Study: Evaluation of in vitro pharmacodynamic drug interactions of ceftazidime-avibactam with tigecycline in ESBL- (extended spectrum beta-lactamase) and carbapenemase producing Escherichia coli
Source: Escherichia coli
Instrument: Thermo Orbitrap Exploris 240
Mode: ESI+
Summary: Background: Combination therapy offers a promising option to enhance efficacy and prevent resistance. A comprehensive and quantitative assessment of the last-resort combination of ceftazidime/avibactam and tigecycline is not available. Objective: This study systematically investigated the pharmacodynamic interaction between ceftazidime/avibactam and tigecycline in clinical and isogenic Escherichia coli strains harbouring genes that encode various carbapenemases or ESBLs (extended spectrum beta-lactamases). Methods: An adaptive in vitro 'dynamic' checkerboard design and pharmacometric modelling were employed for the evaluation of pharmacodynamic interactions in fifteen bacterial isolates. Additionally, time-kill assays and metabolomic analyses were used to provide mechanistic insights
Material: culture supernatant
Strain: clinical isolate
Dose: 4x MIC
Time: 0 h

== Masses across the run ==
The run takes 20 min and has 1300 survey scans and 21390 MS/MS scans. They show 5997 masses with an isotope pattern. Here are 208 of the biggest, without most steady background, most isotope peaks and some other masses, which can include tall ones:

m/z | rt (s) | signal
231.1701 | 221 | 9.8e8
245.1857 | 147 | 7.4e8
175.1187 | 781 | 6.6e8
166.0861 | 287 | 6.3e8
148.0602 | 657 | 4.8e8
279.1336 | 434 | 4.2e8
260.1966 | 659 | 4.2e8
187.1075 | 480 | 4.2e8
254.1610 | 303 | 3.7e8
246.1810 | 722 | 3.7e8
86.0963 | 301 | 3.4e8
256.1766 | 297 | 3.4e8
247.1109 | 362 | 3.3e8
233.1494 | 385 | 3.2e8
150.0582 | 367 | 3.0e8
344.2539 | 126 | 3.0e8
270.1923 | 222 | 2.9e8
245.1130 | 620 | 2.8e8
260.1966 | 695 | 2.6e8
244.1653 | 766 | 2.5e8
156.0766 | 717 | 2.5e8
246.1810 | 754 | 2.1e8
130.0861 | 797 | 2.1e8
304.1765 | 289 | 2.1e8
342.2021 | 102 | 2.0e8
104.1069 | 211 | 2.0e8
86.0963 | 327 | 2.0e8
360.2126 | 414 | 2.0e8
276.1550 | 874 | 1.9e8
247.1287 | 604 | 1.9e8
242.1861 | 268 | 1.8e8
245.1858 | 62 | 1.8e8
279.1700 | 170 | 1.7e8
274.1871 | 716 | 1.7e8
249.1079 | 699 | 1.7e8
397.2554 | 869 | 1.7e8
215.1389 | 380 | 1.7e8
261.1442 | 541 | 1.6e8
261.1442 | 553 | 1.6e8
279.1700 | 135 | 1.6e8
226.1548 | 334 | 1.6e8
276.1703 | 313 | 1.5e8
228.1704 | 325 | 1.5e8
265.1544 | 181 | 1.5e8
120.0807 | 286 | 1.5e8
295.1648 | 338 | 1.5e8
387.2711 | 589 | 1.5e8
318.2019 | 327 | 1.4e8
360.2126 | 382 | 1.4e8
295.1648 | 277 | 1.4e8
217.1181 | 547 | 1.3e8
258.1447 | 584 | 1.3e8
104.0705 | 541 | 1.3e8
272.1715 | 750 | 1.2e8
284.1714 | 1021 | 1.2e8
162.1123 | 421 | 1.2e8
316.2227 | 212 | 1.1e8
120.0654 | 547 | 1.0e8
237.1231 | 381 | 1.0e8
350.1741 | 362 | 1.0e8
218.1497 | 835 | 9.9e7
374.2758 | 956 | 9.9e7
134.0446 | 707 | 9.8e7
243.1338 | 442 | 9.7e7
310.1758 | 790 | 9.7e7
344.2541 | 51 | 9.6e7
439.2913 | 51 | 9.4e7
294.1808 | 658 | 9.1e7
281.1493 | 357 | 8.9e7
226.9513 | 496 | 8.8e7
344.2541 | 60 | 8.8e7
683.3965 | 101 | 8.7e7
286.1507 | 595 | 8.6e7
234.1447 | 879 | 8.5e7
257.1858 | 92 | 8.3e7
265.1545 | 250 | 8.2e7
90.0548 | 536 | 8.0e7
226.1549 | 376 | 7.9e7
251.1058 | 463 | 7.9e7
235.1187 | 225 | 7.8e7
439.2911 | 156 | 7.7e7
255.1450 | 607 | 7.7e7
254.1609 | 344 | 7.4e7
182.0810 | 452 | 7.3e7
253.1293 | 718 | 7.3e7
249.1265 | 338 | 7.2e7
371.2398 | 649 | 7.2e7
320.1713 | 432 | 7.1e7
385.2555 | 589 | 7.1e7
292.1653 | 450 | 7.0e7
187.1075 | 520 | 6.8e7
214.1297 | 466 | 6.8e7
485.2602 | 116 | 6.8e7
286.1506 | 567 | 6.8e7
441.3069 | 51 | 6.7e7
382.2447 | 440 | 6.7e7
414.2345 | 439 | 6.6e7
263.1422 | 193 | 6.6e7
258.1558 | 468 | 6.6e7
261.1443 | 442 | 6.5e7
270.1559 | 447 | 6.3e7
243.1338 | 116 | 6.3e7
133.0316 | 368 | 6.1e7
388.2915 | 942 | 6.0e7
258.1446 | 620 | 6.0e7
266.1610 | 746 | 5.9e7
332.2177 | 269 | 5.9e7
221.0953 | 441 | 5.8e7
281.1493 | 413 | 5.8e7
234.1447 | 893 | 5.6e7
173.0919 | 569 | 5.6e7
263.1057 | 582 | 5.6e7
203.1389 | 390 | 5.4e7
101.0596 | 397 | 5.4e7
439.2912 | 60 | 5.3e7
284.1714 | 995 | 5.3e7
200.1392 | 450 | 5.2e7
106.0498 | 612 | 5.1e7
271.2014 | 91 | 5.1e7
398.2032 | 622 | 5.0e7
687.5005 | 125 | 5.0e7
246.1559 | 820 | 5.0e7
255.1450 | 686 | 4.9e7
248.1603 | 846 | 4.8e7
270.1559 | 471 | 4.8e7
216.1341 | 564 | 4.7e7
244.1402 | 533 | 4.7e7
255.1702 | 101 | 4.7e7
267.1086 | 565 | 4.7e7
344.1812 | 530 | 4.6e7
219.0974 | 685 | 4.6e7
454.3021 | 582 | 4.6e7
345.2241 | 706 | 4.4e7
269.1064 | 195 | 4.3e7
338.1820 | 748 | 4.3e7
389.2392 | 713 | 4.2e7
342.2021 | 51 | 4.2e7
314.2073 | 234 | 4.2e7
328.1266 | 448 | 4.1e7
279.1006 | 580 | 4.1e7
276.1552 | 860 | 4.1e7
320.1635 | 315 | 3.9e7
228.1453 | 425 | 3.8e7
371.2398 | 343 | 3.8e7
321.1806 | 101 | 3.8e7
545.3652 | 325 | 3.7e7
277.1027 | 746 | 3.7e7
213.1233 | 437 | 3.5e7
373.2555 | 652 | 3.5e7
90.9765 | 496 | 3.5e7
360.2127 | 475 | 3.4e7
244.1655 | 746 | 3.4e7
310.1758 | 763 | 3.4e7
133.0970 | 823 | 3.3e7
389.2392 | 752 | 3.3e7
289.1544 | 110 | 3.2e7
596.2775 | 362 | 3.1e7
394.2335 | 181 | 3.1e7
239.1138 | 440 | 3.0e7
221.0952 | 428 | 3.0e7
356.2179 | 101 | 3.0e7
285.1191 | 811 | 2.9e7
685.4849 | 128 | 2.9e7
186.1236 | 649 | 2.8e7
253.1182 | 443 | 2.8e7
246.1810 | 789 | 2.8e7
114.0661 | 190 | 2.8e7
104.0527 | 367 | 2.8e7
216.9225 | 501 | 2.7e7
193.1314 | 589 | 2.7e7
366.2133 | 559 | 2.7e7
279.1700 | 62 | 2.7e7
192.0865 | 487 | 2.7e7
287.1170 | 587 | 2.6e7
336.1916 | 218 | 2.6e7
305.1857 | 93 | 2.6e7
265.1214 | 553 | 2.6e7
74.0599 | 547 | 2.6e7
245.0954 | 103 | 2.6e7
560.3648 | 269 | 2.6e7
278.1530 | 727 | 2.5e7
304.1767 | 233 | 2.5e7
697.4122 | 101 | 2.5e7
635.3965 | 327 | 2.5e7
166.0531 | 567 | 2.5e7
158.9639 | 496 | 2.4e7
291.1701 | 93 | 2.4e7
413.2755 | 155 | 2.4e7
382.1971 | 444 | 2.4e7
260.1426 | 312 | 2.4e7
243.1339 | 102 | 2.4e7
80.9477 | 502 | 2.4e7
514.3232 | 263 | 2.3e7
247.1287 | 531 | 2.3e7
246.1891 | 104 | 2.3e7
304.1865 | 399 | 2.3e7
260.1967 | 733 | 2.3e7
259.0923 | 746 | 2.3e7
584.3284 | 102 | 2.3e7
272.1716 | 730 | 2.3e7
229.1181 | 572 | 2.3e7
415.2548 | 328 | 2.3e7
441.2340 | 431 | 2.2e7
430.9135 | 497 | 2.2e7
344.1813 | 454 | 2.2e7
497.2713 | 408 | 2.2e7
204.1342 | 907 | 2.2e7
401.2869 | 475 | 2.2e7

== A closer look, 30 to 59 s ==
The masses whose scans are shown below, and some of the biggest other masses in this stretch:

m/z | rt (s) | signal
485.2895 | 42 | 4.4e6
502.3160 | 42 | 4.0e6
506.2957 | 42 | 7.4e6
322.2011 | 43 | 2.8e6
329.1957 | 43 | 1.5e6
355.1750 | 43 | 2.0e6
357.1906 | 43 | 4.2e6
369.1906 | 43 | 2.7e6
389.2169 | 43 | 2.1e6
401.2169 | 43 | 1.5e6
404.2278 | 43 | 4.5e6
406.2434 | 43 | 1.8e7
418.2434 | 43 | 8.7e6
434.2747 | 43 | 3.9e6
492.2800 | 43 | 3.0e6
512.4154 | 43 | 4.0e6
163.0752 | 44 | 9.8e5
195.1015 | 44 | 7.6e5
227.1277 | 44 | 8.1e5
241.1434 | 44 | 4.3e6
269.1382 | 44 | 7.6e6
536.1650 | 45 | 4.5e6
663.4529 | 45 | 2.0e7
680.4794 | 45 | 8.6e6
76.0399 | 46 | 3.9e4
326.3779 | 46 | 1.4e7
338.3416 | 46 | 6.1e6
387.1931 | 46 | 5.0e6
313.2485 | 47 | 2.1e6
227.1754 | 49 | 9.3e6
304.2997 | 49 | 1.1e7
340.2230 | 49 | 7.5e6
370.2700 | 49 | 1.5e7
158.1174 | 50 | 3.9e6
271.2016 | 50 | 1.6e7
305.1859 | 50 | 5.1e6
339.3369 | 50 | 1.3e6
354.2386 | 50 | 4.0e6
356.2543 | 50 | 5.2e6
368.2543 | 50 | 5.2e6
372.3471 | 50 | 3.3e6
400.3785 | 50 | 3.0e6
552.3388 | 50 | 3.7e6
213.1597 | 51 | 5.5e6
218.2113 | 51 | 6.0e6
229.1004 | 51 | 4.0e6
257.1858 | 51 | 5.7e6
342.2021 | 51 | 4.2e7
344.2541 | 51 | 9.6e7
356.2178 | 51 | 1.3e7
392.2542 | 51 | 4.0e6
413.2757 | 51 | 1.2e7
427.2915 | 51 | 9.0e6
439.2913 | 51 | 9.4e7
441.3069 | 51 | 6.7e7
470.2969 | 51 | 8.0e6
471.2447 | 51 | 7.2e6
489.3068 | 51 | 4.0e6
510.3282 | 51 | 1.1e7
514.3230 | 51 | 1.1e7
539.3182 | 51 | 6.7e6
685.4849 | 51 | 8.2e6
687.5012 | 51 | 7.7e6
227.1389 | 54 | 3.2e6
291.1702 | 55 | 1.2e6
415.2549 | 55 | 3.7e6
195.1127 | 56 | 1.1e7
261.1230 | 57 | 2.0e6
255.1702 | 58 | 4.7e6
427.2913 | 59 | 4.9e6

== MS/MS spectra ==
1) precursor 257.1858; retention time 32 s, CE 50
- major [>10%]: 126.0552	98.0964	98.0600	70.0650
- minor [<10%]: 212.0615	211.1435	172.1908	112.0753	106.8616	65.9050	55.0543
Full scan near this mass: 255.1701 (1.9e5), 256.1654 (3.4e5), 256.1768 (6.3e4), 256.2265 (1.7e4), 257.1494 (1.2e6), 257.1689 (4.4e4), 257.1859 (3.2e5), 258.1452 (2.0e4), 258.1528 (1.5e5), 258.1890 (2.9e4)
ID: Tentative composition C13H25N2O3+. The spectrum may be mixed.

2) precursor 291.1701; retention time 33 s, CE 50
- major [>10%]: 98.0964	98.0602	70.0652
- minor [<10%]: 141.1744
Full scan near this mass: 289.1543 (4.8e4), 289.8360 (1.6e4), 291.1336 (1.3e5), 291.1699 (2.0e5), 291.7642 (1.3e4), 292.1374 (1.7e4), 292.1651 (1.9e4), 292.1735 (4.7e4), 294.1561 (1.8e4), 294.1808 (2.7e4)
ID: Tentatively ethyl piperidinoacetylaminobenzoate, CCOC(=O)c1ccc(NC(=O)CN2CCCCC2)cc1 or a related isomer (C16H22N2O3, [M+H]+).
Ranked candidates for C16H22N2O3 [M+H]+:
  38% ethyl piperidinoacetylaminobenzoate, CCOC(=O)c1ccc(NC(=O)CN2CCCCC2)cc1
  5% CN1CCCCC1C(=O)NC(Cc1ccccc1)C(=O)O
  57% other

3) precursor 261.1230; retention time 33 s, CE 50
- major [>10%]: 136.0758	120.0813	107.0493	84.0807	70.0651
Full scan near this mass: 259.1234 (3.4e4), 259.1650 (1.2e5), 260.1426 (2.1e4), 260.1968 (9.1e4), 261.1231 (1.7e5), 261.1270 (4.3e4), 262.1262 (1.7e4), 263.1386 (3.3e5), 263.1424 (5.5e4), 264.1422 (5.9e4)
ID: cyclo(tyrosyl-prolyl), O=C1NC(Cc2ccc(O)cc2)C(=O)N2CCCC12 or a close isomer (C14H16N2O3, [M+H]+). Likely class: Carboxylic acids and derivatives.
Ranked candidates for C14H16N2O3 [M+H]+:
  43% cyclo(tyrosyl-prolyl), O=C1NC(Cc2ccc(O)cc2)C(=O)N2CCCC12
  57% other

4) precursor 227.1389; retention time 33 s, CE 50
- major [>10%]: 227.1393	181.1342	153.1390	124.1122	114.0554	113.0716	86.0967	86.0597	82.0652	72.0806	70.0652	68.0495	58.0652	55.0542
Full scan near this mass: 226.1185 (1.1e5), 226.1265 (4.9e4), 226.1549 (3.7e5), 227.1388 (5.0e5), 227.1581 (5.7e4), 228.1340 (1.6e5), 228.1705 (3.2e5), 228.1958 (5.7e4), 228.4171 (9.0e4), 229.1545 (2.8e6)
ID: Peaks explained: 181.1342 C10H17N2O+, 153.1390 C9H17N2+, 70.0652 C4H8N+, 58.0652 C3H8N+. Likely formula C11H18N2O3 ([M+H]+, ion C11H19N2O3+). Likely class: Carboxylic acids and derivatives.
Ranked candidates for C11H18N2O3 [M+H]+:
  12% cyclo(L-Leu-L-4-Hyp), CC(C)CC1NC(=O)C2CC(O)CN2C1=O
  10% CC(C)CC1NC(=O)C2C(O)CCN2C1=O
  7% CCC(C)C1NC(=O)C2C(O)CCN2C1=O
  4% CCC(C)C1NC(=O)C2CCC(O)N2C1=O
  4% Staphyloamide A, CCC(C)C1NC(=O)C2(O)CCCN2C1=O
  63% other

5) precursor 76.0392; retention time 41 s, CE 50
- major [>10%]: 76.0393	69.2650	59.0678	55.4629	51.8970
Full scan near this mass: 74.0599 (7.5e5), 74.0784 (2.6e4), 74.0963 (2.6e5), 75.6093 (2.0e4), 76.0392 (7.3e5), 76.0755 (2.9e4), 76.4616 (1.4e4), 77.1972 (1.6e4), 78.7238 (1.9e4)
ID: Tentative composition C2H6NO2+. A better scan would help confirm this.

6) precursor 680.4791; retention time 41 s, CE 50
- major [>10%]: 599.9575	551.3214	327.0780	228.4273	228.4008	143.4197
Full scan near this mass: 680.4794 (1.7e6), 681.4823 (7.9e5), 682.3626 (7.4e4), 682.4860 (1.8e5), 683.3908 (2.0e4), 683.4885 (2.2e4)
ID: Tentative composition C42H67NO4P+. Another ion of the same compound would help confirm this. Much of the strong signal is not assigned to this ion.

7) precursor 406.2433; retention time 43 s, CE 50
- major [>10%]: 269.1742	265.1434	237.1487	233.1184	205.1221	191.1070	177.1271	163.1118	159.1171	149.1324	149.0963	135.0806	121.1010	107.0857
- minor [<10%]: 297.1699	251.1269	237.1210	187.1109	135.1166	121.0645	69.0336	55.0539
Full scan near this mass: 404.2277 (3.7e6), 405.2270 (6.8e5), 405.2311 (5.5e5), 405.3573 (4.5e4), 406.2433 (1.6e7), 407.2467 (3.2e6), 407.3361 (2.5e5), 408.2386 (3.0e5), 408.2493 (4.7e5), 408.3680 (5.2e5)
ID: Likely formula C19H32O8 ([M+NH4]+, ion C19H36NO8+).

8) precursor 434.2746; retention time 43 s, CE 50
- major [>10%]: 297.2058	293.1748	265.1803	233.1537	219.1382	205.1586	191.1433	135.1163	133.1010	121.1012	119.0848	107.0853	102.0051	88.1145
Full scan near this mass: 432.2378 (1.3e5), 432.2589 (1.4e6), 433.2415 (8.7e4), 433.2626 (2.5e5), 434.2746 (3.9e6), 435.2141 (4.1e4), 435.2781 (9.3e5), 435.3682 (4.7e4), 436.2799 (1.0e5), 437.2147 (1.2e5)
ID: Tentative composition C21H40NO8+. The call may need more than this one scan.

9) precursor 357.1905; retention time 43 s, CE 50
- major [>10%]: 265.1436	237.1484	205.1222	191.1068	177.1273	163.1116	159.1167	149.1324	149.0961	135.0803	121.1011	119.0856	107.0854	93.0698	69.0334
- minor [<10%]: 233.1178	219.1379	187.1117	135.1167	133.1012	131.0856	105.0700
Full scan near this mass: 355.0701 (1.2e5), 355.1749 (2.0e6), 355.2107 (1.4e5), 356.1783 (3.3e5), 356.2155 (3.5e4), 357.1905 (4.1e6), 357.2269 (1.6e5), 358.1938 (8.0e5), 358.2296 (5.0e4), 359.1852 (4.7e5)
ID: Likely formula C18H28O7 ([M+H]+, ion C18H29O7+).

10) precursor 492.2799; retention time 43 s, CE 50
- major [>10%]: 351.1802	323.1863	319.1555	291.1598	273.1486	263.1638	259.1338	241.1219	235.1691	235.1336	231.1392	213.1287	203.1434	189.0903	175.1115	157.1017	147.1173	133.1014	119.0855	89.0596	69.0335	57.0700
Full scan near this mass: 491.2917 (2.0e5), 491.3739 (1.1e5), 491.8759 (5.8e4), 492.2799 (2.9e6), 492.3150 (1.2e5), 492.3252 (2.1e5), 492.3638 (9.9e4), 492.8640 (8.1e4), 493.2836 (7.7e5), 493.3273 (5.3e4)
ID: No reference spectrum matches. No formula scored well. By mass alone: 133.1014 C10H13+, 119.0855 C9H11+, 89.0596 C4H9O2+, 69.0335 C4H5O+, 57.0700 C4H9+. Often a marker: 89.0596 (polyethylene glycol unit); isomers are possible.

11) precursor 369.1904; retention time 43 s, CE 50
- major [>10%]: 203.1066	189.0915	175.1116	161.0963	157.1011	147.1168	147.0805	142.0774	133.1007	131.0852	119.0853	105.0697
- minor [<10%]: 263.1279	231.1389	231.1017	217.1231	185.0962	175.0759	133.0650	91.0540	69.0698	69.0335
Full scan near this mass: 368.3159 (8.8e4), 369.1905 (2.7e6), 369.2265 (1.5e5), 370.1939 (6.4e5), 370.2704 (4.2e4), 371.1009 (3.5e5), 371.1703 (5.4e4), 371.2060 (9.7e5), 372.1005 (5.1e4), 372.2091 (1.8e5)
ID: Assigned ions: 203.1066 C13H15O2+, 175.1116 C12H15O+. Likely formula C19H28O7 ([M+H]+, ion C19H29O7+).

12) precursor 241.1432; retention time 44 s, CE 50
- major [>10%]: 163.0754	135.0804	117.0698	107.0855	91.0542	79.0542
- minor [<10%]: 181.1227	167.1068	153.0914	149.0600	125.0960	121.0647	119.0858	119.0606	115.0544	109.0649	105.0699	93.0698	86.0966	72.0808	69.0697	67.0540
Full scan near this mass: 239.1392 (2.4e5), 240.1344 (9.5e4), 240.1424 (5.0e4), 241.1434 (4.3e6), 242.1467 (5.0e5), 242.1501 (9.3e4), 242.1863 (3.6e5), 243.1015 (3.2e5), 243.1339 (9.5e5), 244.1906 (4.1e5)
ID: Fragments: 163.0754 C10H11O2+, 135.0804 C9H11O+, 107.0855 C8H11+, 91.0542 C7H7+. Likely formula C13H20O4 ([M+H]+, ion C13H21O4+).
Ranked candidates for C13H20O4 [M+H]+:
  12% CCOC(=O)C(C)=CC1C(C(=O)OC)C1(C)C
  6% 1-O-ethyl 9-O-methyl (2E,7E)-2-methylnona-2,7-dienedioate, CCOC(=O)C(C)=CCCCC=CC(=O)OC
  5% CCOC(=O)C1C(C=C(C)C(=O)OC)C1(C)C
  4% CCOC(=O)C(C)=CC=CCC(C)C(=O)OC
  73% other

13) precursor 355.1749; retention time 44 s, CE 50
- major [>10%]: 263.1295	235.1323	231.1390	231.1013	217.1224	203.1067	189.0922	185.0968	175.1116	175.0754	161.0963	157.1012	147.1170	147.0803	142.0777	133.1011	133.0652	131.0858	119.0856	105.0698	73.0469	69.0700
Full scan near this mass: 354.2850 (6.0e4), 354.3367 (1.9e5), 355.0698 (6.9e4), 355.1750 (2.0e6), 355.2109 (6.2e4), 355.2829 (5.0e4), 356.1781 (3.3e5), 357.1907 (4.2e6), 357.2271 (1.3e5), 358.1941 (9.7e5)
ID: Likely formula C18H26O7 ([M+H]+, ion C18H27O7+).

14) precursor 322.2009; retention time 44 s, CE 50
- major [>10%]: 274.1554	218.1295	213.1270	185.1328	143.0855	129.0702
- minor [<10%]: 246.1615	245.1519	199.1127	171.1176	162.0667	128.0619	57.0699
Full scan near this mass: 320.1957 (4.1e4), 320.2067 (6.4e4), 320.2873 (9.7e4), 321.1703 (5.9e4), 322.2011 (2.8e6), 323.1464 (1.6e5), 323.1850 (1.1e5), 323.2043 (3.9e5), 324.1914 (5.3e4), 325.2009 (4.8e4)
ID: Fragment formulas: 213.1270 C15H17O+, 185.1328 C14H17+, 143.0855 C11H11+, 129.0702 C10H9+. Ion formula C18H28NO4+; adduct and structure open.

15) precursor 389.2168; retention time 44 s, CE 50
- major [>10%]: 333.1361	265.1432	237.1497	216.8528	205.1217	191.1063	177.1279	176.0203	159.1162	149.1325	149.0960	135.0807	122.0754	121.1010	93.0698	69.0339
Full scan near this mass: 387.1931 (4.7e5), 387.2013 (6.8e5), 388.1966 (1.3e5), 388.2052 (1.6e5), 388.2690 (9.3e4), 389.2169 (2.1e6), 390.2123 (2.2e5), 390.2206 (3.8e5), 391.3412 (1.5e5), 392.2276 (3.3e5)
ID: Comes out with scan 7, and the two masses fit one molecule, C19H32O8, as [M+NH4]+ there and [M+H]+ here. The ion is then C19H33O8+.

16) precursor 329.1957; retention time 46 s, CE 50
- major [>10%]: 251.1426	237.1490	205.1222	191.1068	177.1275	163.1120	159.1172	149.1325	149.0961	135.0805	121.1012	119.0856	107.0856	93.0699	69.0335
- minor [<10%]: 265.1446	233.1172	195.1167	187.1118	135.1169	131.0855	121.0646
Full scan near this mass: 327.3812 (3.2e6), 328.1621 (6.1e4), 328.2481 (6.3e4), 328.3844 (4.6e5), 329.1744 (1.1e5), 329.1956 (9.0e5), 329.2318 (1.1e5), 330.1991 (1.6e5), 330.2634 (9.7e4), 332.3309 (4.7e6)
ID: Likely formula C17H28O6 ([M+H]+, ion C17H29O6+).

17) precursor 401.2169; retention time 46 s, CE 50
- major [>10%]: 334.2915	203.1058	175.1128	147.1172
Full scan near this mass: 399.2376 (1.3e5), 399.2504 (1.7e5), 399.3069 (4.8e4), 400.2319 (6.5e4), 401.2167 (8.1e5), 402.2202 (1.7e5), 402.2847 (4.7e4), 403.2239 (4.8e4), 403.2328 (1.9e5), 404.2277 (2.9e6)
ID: Fragments: 203.1058 C13H15O2+, 147.1172 C11H15+. Tentative composition C20H33O8+.

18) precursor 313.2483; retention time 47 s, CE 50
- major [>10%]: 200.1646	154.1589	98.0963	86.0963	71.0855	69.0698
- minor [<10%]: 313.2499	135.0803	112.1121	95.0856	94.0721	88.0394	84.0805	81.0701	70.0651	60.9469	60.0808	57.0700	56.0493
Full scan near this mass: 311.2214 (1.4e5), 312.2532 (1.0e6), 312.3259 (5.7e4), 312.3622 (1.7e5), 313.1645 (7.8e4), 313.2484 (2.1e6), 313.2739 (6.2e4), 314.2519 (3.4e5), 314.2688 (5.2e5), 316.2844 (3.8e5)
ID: Ion formula C17H33N2O3+; adduct and structure open. Likely class: Carboxylic acids and derivatives.

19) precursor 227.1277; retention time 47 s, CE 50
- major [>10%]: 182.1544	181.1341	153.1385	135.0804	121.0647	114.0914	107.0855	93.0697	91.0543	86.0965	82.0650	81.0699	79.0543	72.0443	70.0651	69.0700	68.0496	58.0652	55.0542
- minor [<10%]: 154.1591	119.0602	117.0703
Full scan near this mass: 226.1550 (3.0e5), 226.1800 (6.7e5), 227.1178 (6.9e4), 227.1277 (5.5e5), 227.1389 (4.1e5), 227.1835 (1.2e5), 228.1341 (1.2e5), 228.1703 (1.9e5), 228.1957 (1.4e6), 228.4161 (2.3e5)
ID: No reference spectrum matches. No formula scored well. By mass alone: 135.0804 C9H11O+, 107.0855 C8H11+, 93.0697 C7H9+, 86.0965 C5H12N+, 70.0651 C4H8N+. Often a marker: 86.0965 (leucine or isoleucine immonium), 70.0651 (proline immonium); isomers are possible. The spectrum may be mixed.

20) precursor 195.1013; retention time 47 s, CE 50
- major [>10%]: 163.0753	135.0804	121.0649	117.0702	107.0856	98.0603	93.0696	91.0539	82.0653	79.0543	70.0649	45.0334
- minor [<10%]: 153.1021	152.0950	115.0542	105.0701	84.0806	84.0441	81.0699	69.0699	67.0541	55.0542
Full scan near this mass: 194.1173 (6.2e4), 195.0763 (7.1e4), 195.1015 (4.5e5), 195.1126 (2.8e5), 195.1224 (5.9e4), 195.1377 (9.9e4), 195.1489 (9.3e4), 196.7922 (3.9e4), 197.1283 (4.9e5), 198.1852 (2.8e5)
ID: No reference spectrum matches. No formula scored well. Mass differences fit C2H4O2 to 135.0804. By mass alone: 135.0804 C9H11O+, 121.0649 C8H9O+, 107.0856 C8H11+, 93.0696 C7H9+, 70.0649 C4H8N+. Often a marker: 70.0649 (proline immonium); isomers are possible. The spectrum may be mixed.

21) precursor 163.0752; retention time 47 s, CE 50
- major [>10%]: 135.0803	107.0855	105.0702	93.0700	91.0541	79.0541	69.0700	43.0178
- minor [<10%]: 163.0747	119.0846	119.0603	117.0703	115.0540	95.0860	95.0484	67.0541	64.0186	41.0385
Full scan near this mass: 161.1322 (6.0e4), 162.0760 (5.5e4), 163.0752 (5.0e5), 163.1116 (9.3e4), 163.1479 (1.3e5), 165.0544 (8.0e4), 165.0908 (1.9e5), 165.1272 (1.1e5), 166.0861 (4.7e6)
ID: Elutes with scan 12, whose fragments include this mass, so it may be a piece broken off in the ion source. From this scan alone: Assigned product ions: 135.0803 C9H11O+, 91.0541 C7H7+. Ion formula C10H11O2+; adduct and structure open.

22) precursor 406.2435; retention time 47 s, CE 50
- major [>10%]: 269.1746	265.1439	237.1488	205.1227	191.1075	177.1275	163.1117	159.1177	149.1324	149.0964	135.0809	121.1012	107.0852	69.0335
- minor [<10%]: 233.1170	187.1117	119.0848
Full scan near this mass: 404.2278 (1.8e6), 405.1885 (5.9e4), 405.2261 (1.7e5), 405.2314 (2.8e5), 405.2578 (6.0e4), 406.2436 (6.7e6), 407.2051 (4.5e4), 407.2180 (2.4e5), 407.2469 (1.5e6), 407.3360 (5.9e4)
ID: Likely formula C19H32O8 ([M+NH4]+, ion C19H36NO8+).

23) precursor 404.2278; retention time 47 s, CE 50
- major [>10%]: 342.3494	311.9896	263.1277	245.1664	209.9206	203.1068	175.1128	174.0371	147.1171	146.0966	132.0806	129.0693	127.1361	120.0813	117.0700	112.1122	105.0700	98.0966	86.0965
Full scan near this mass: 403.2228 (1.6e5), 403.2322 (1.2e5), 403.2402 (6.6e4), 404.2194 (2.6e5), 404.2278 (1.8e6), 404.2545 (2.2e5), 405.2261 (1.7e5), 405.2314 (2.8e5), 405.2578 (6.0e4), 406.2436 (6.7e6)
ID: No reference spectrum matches. No formula scored well. By mass alone: 146.0966 C10H12N+, 112.1122 C7H14N+, 105.0700 C8H9+, 98.0966 C6H12N+, 86.0965 C5H12N+. Often a marker: 86.0965 (leucine or isoleucine immonium); isomers are possible.

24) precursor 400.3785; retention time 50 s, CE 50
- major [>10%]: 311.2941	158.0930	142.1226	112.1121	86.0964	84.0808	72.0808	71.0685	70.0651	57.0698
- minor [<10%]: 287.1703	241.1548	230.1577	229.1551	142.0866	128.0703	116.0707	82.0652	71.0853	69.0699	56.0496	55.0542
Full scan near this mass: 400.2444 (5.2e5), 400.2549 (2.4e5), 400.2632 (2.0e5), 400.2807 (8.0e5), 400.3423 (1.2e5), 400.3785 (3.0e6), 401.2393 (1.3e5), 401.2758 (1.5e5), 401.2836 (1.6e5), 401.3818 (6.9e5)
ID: Peaks explained: 311.2941 C20H39O2+, 86.0964 C5H12N+, 70.0651 C4H8N+. Tentative composition C24H50NO3+.

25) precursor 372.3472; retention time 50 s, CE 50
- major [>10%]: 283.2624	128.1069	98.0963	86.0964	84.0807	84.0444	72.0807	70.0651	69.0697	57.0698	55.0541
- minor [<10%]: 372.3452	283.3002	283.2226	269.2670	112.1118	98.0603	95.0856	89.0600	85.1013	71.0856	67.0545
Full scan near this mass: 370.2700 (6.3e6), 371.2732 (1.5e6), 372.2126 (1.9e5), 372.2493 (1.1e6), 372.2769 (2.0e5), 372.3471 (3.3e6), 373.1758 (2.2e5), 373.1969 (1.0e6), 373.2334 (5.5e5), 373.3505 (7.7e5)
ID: Tentative composition C22H46NO3+.

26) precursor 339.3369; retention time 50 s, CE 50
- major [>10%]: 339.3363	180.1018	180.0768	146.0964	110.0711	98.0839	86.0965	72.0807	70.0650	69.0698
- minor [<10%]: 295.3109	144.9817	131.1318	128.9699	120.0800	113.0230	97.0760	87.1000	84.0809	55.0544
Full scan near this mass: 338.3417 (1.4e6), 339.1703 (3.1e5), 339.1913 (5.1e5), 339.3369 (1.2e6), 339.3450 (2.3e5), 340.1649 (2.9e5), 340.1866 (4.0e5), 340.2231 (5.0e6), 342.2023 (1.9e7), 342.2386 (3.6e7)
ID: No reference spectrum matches. No formula scored well. By mass alone: 110.0711 C5H8N3+, 86.0965 C5H12N+, 72.0807 C4H10N+, 70.0650 C4H8N+, 69.0698 C5H9+. Often a marker: 110.0711 (histidine immonium), 86.0965 (leucine or isoleucine immonium), 70.0650 (proline immonium); isomers are possible. The spectrum may be mixed.

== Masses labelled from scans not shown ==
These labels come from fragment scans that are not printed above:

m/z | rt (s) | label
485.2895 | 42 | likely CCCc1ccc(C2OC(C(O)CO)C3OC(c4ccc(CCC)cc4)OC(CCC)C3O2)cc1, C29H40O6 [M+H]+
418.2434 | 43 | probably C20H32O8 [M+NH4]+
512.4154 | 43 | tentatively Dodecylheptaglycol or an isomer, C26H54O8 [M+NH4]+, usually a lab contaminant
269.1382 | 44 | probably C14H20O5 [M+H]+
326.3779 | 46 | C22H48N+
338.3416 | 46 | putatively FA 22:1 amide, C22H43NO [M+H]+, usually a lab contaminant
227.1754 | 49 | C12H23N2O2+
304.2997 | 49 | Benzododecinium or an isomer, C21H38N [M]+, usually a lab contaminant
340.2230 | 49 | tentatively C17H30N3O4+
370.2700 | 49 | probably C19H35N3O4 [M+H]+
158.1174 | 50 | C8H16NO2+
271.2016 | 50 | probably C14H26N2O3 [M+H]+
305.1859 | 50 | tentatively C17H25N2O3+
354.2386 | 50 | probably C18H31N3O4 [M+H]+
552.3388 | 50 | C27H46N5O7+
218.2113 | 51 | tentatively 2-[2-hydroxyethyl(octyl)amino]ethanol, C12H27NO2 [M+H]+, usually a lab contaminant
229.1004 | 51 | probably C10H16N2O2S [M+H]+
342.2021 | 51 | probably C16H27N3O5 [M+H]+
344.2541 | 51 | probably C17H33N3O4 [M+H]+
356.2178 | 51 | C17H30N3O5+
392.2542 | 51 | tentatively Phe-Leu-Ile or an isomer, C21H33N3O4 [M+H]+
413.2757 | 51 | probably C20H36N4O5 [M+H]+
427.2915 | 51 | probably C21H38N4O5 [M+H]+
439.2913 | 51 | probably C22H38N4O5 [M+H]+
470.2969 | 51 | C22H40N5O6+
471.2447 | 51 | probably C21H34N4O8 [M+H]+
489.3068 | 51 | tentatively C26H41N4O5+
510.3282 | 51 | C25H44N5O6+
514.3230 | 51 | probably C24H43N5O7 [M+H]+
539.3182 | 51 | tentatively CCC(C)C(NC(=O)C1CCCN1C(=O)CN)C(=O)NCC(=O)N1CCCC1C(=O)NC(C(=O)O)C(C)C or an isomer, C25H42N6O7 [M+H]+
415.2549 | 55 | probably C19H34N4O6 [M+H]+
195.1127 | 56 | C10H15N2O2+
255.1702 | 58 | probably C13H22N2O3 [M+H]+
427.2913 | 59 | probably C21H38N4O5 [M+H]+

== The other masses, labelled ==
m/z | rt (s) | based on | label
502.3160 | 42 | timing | probably [M+NH4]+ of the molecule that gives 485.2895 (C29H40O6)
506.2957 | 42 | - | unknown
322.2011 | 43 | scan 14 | C18H28NO4+
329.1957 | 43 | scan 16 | probably C17H28O6 [M+H]+
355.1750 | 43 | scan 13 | probably C18H26O7 [M+H]+
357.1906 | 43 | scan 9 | probably C18H28O7 [M+H]+
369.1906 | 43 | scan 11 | probably C19H28O7 [M+H]+
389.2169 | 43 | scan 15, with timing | probably [M+H]+ of the molecule that gives 406.2434 (C19H32O8)
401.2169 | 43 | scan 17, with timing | probably [M+H]+ of the molecule that gives 418.2434 (C20H32O8)
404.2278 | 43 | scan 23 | unknown
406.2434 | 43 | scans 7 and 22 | probably C19H32O8 [M+NH4]+
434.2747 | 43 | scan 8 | tentatively C21H40NO8+
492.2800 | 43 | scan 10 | unknown
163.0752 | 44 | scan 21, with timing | C10H11O2+, probably an in-source fragment of the molecule that gives 241.1434 (C13H20O4)
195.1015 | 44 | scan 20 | unknown
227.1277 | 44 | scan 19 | unknown
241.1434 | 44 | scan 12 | probably C13H20O4 [M+H]+
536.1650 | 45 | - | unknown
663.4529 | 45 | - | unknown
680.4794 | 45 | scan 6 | tentatively C42H67NO4P+ (the spectrum may be mixed)
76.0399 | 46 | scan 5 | tentatively C2H6NO2+
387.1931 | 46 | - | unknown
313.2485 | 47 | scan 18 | C17H33N2O3+
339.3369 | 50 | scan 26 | unknown
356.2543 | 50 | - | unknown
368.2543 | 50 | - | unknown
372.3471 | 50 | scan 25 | tentatively C22H46NO3+
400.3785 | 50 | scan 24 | tentatively C24H50NO3+
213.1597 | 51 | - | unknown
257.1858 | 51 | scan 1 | tentatively C13H25N2O3+ (the spectrum may be mixed)
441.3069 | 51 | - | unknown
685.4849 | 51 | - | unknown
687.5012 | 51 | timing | probably [2M+H]+ of the molecule that gives 344.2541 (C17H33N3O4)
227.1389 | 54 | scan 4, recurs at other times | probably C11H18N2O3 [M+H]+ (perhaps background, or a peak's tail)
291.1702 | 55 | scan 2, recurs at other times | tentatively ethyl piperidinoacetylaminobenzoate or an isomer, C16H22N2O3 [M+H]+ (perhaps background, or a peak's tail)
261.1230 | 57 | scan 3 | cyclo(tyrosyl-prolyl) or an isomer, C14H16N2O3 [M+H]+

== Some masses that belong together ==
- At 42 s, 2 masses probably come from one molecule, likely CCCc1ccc(C2OC(C(O)CO)C3OC(c4ccc(CCC)cc4)OC(CCC)C3O2)cc1 (C29H40O6): 485.2895 [M+H]+ and 502.3160 [M+NH4]+.
- At 43 s, 2 masses probably come from one molecule, C19H32O8: 406.2434 [M+NH4]+ and 389.2169 [M+H]+.
- At 43 s, 2 masses probably come from one molecule, C20H32O8: 418.2434 [M+NH4]+ and 401.2169 [M+H]+.
- At 44 s, 2 masses probably come from one molecule, C13H20O4: 241.1434 [M+H]+ and 163.0752 fragment.
- At 51 s, 2 masses probably come from one molecule, C17H33N3O4: 344.2541 [M+H]+ and 687.5012 [2M+H]+.